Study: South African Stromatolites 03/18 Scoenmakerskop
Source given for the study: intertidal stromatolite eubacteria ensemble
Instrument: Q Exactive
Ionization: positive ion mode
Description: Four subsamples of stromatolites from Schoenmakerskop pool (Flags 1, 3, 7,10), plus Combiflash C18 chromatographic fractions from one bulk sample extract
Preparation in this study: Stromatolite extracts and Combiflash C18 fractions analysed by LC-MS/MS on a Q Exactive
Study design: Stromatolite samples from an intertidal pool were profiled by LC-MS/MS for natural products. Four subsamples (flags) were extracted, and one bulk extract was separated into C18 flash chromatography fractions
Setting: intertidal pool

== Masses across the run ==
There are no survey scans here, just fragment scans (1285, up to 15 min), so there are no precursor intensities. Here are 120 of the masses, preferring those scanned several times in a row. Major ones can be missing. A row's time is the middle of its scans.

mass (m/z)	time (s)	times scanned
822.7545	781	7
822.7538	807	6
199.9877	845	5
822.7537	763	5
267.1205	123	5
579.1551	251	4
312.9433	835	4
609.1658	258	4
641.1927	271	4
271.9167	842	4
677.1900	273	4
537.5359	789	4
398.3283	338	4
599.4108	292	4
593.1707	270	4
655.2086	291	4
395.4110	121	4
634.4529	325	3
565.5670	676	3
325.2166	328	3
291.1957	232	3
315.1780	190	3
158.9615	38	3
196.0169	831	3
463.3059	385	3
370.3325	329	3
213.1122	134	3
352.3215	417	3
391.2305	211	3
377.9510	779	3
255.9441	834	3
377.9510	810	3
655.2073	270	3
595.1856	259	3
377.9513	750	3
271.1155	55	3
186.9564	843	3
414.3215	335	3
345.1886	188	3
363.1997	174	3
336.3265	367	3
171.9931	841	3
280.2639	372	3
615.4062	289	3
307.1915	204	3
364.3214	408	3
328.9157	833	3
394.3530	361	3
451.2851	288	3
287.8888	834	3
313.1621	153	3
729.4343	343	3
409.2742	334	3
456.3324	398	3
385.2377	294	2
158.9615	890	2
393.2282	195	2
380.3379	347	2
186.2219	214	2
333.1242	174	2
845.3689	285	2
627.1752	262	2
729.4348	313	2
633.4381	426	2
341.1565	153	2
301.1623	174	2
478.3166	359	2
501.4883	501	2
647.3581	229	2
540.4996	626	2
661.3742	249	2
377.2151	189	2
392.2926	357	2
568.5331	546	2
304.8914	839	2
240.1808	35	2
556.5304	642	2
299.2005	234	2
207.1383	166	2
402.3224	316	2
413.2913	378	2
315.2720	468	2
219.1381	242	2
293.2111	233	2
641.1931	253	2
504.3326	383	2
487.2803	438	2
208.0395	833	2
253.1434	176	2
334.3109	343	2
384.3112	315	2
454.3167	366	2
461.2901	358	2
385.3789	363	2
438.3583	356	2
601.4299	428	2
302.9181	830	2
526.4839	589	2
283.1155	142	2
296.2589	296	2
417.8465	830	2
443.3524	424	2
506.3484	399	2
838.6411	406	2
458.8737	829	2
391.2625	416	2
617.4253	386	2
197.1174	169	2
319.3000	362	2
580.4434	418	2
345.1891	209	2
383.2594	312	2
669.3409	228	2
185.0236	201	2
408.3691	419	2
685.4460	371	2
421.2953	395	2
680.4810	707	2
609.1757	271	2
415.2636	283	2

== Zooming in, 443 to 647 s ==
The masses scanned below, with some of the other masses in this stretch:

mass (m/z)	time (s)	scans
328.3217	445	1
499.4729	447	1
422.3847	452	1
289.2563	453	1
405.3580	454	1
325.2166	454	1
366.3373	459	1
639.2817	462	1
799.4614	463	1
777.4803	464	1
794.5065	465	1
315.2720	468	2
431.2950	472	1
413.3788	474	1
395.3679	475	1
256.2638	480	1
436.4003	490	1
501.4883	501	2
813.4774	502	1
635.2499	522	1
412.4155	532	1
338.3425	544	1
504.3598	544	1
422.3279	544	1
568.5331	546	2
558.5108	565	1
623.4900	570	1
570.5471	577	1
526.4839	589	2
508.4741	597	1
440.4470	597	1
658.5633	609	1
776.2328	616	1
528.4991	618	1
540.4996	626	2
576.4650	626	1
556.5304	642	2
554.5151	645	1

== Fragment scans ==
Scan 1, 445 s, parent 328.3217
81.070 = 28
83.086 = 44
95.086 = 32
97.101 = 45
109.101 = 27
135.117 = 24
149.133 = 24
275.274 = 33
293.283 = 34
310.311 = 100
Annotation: The ion is C20H42NO2+. Confidence 0.98.
Fragment ions:
- 81.070: C6H9+
- 83.086: C6H11+
- 95.086: C7H11+
- 97.101: C7H13+
- 109.101: C8H13+
- 135.117: C10H15+
- 149.133: C11H17+
- 275.274: C20H35+ (loss of 2 H2O + NH3)
- 293.283: C20H37O+ (loss of H2O + NH3)
- 310.311: C20H40NO+ (loss of H2O)

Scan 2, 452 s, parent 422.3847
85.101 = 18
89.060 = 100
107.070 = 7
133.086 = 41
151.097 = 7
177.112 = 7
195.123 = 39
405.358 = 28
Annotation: [M+NH4]+ of C23H48O5; a weak lead is 2-[2-[2-(2-pentadecoxyethoxy)ethoxy]ethoxy]ethanol, CCCCCCCCCCCCCCCOCCOCCOCCOCCO or something close to it. Confidence 0.56. Class: Organooxygen compounds.
Fragment ions:
- 85.101: C6H13+
- 107.070: C4H11O3+
- 151.097: C6H15O4+
- 195.123: C8H19O5+
- 405.358: C23H49O5+ (loss of NH3)

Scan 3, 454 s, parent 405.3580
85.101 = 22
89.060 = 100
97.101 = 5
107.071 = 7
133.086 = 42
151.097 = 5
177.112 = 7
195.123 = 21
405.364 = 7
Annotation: Appears at about the same time as scan 2, and the two masses fit one molecule, C23H48O5, as [M+NH4]+ there and [M+H]+ here. That would make the ion C23H49O5+.
Fragment ions:
- 85.101: C6H13+
- 97.101: C7H13+
- 107.071: C4H11O3+
- 151.097: C6H15O4+
- 195.123: C8H19O5+

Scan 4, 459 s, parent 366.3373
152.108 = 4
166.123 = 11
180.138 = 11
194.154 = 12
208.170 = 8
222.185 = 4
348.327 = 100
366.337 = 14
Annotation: Likely formula C23H43NO2 ([M+H]+, ion C23H44NO2+). Confidence 0.93.
Fragment ions:
- 152.108: C9H14NO+
- 166.123: C10H16NO+
- 180.138: C11H18NO+ (loss of C12H26O)
- 194.154: C12H20NO+ (loss of C11H24O)
- 208.170: C13H22NO+ (loss of C10H22O)
- 222.185: C14H24NO+ (loss of C9H20O)
- 348.327: C23H42NO+ (loss of H2O)
- 366.337: C23H44NO2+ precursor

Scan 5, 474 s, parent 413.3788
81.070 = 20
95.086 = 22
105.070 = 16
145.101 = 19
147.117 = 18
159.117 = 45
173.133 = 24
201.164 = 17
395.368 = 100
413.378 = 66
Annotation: The ion is C29H49O+. Confidence 1.00. Class: Steroids and steroid derivatives.
Fragment ions:
- 81.070: C6H9+
- 95.086: C7H11+
- 105.070: C8H9+
- 145.101: C11H13+
- 147.117: C11H15+
- 159.117: C12H15+
- 173.133: C13H17+
- 201.164: C15H21+
- 395.368: C29H47+ (loss of H2O)
- 413.378: C29H49O+ precursor

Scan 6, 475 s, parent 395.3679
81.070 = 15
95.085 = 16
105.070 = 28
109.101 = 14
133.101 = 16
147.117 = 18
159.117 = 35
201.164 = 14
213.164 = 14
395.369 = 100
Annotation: The ion is C29H47+. Confidence 0.97. Class: Steroids and steroid derivatives.
Candidates for C29H50O2 [M+H-2H2O]+, with the chance of each:
- Ikshusterol, CCC(CCC(C)C1CCC2C3C(O)C=C4CC(O)CCC4(C)C3CCC12C)C(C)C 0.09
- CCC(CCC(C)C1CCC2C3CC=C4CC(O)CCC4(C)C3CC(O)C12C)C(C)C 0.04
- other 0.87
Fragment ions:
- 81.070: C6H9+
- 95.085: C7H11+
- 105.070: C8H9+
- 109.101: C8H13+
- 133.101: C10H13+
- 147.117: C11H15+
- 159.117: C12H15+
- 201.164: C15H21+ (loss of C14H26)
- 213.164: C16H21+ (loss of C13H26)
- 395.369: C29H47+ precursor

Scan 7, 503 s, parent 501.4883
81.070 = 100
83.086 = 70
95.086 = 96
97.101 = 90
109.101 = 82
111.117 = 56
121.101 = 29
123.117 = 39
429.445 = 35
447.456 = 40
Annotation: The ion is C31H65O4+. Confidence 0.99.
Fragment ions:
- 81.070: C6H9+
- 83.086: C6H11+
- 95.086: C7H11+
- 97.101: C7H13+
- 109.101: C8H13+
- 111.117: C8H15+
- 121.101: C9H13+
- 123.117: C9H15+
- 429.445: C31H57+
- 447.456: C31H59O+ (loss of 3 H2O)

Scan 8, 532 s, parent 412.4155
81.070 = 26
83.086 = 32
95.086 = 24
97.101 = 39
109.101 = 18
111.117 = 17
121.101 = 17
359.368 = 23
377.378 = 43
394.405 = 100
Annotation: Likely formula C26H53NO2 ([M+H]+, ion C26H54NO2+). Confidence 0.93. Class: Fatty Acyls.
Fragment ions:
- 81.070: C6H9+
- 83.086: C6H11+
- 95.086: C7H11+
- 97.101: C7H13+
- 109.101: C8H13+
- 111.117: C8H15+
- 121.101: C9H13+
- 359.368: C26H47+ (loss of 2 H2O + NH3)
- 377.378: C26H49O+ (loss of H2O + NH3)
- 394.405: C26H52NO+ (loss of H2O)

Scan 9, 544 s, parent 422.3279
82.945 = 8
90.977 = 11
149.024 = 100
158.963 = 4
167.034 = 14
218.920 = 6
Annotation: Likely formula C25H40O4 ([M+NH4]+, ion C25H44NO4+). Confidence 0.90. Class: Benzene and substituted derivatives.
Fragment ions:
- 149.024: C8H5O3+
- 167.034: C8H7O4+

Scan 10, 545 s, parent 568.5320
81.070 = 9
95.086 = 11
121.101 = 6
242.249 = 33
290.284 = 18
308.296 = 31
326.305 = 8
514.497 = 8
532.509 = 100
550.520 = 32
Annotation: Tentatively the lipid Cer 35:1;O3 (C35H69NO4, [M+H]+). Confidence 0.68.
Fragment ions:
- 81.070: C6H9+
- 95.086: C7H11+
- 121.101: C9H13+
- 242.249: C15H32NO+
- 290.284: C20H36N+
- 308.296: C20H38NO+
- 326.305: C20H40NO2+
- 532.509: C35H66NO2+ (loss of 2 H2O)
- 550.520: C35H68NO3+ (loss of H2O)

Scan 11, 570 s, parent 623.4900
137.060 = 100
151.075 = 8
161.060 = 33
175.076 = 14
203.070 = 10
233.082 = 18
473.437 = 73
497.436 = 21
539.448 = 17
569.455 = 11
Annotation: Likely formula C37H66O7 ([M+H]+, ion C37H67O7+). Confidence 0.75.
Fragment ions:
- 137.060: C8H9O2+
- 151.075: C9H11O2+
- 161.060: C10H9O2+
- 175.076: C11H11O2+
- 203.070: C12H11O3+
- 233.082: C13H13O4+
- 473.437: C32H57O2+ (loss of C5H10O5)
- 497.436: C34H57O2+
- 539.448: C36H59O3+
- 569.455: C37H61O4+ (loss of 3 H2O)

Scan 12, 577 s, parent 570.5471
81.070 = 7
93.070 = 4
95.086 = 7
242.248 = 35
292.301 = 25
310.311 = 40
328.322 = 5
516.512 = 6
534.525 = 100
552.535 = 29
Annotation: Probably Cer 35:0;O3, C35H71NO4, as [M+H]+. Confidence 0.79.
Fragment ions:
- 81.070: C6H9+
- 93.070: C7H9+
- 95.086: C7H11+
- 242.248: C15H32NO+
- 292.301: C20H38N+
- 310.311: C20H40NO+
- 328.322: C20H42NO2+
- 516.512: C35H66NO+ (loss of 3 H2O)
- 534.525: C35H68NO2+ (loss of 2 H2O)
- 552.535: C35H70NO3+ (loss of H2O)

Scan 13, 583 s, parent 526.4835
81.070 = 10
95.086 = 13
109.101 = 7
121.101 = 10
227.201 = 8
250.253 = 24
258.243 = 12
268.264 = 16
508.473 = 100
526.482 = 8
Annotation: The ion is C32H64NO4+. Confidence 1.00.
Fragment ions:
- 81.070: C6H9+
- 95.086: C7H11+
- 109.101: C8H13+
- 121.101: C9H13+
- 227.201: C14H27O2+
- 250.253: C17H32N+
- 258.243: C15H32NO2+
- 268.264: C17H34NO+
- 508.473: C32H62NO3+ (loss of H2O)
- 526.482: C32H64NO4+ precursor

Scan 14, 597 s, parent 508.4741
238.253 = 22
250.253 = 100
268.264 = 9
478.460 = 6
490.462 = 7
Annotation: Lipid Cer 32:2;O2 (C32H61NO3, [M+H]+); chains and positions are not fixed. Confidence 0.93.
Fragment ions:
- 238.253: C16H32N+
- 250.253: C17H32N+
- 268.264: C17H34NO+
- 478.460: C31H60NO2+ (loss of CH2O)
- 490.462: C32H60NO2+ (loss of H2O)

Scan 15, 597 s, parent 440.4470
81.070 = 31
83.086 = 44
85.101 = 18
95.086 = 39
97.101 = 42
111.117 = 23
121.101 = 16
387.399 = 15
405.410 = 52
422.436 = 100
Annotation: Likely formula C28H57NO2 ([M+H]+, ion C28H58NO2+). Confidence 0.84. Class: Fatty Acyls.
Fragment ions:
- 81.070: C6H9+
- 83.086: C6H11+
- 85.101: C6H13+
- 95.086: C7H11+
- 97.101: C7H13+
- 111.117: C8H15+
- 121.101: C9H13+
- 387.399: C28H51+ (loss of 2 H2O + NH3)
- 405.410: C28H53O+ (loss of H2O + NH3)
- 422.436: C28H56NO+ (loss of H2O)

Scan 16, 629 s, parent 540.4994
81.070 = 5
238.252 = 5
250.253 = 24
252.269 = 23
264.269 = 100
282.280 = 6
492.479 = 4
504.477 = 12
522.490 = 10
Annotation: The ion is C33H66NO4+. Confidence 1.00.
Fragment ions:
- 81.070: C6H9+
- 238.252: C16H32N+
- 250.253: C17H32N+
- 252.269: C17H34N+
- 264.269: C18H34N+
- 282.280: C18H36NO+
- 492.479: C32H62NO2+ (loss of CH4O2)
- 504.477: C33H62NO2+ (loss of 2 H2O)
- 522.490: C33H64NO3+ (loss of H2O)

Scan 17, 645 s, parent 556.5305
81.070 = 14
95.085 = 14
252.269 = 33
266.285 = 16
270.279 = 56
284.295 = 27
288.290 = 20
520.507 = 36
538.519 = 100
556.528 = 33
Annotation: Likely formula C34H69NO4 ([M+H]+, ion C34H70NO4+). Confidence 0.97. Class: Sphingolipids.
Fragment ions:
- 81.070: C6H9+
- 95.085: C7H11+
- 252.269: C17H34N+
- 266.285: C18H36N+
- 270.279: C17H36NO+
- 284.295: C18H38NO+
- 288.290: C17H38NO2+
- 538.519: C34H68NO3+ (loss of H2O)
- 556.528: C34H70NO4+ precursor

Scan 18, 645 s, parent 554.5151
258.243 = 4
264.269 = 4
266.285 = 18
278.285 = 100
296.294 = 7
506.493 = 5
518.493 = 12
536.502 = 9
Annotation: Lipid Cer 34:1;O3 (C34H67NO4, [M+H]+); chains and positions are not fixed. Confidence 0.94.
Fragment ions:
- 258.243: C15H32NO2+
- 264.269: C18H34N+
- 266.285: C18H36N+
- 278.285: C19H36N+
- 296.294: C19H38NO+
- 506.493: C33H64NO2+ (loss of CH4O2)
- 518.493: C34H64NO2+ (loss of 2 H2O)

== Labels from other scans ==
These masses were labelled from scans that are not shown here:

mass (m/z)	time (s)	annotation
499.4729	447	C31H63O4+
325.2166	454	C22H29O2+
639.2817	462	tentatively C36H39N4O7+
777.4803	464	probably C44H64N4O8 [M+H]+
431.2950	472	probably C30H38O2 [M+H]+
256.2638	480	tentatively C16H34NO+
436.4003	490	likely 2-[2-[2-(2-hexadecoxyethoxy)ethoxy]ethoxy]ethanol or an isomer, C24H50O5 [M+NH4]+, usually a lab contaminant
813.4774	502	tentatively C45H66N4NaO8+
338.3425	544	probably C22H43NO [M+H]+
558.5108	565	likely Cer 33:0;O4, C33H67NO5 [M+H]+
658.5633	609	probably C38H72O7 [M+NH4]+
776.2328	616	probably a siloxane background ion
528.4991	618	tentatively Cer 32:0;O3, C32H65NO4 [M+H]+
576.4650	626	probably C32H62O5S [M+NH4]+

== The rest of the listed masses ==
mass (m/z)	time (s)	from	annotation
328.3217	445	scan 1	C20H42NO2+
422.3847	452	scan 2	tentatively 2-[2-[2-(2-pentadecoxyethoxy)ethoxy]ethoxy]ethanol or an isomer, C23H48O5 [M+NH4]+, usually a lab contaminant
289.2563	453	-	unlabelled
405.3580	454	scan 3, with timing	probably [M+H]+ of the molecule that gives 422.3847 (C23H48O5), usually a lab contaminant
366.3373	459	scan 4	probably C23H43NO2 [M+H]+
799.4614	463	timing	probably [M+Na]+ of the molecule that gives 777.4803 (C44H64N4O8)
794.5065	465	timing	probably [M+NH4]+ of the molecule that gives 777.4803 (C44H64N4O8)
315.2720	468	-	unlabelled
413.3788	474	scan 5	C29H49O+
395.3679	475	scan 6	C29H47+
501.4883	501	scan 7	C31H65O4+
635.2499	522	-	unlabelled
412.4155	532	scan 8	probably C26H53NO2 [M+H]+
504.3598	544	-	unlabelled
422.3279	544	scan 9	probably C25H40O4 [M+NH4]+
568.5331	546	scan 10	tentatively Cer 35:1;O3, C35H69NO4 [M+H]+
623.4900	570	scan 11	probably C37H66O7 [M+H]+
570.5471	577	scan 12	likely Cer 35:0;O3, C35H71NO4 [M+H]+
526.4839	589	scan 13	C32H64NO4+
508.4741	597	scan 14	Cer 32:2;O2, C32H61NO3 [M+H]+
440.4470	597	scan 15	probably C28H57NO2 [M+H]+
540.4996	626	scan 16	C33H66NO4+
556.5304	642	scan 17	probably C34H69NO4 [M+H]+
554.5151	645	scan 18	Cer 34:1;O3, C34H67NO4 [M+H]+

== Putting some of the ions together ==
- At 452 s, 2 masses probably come from one molecule, tentatively 2-[2-[2-(2-pentadecoxyethoxy)ethoxy]ethoxy]ethanol or an isomer (C23H48O5), usually a lab contaminant: 422.3847 [M+NH4]+ and 405.3580 [M+H]+.
- At 464 s, 3 masses probably come from one molecule, C44H64N4O8: 777.4803 [M+H]+, 799.4614 [M+Na]+ and 794.5065 [M+NH4]+.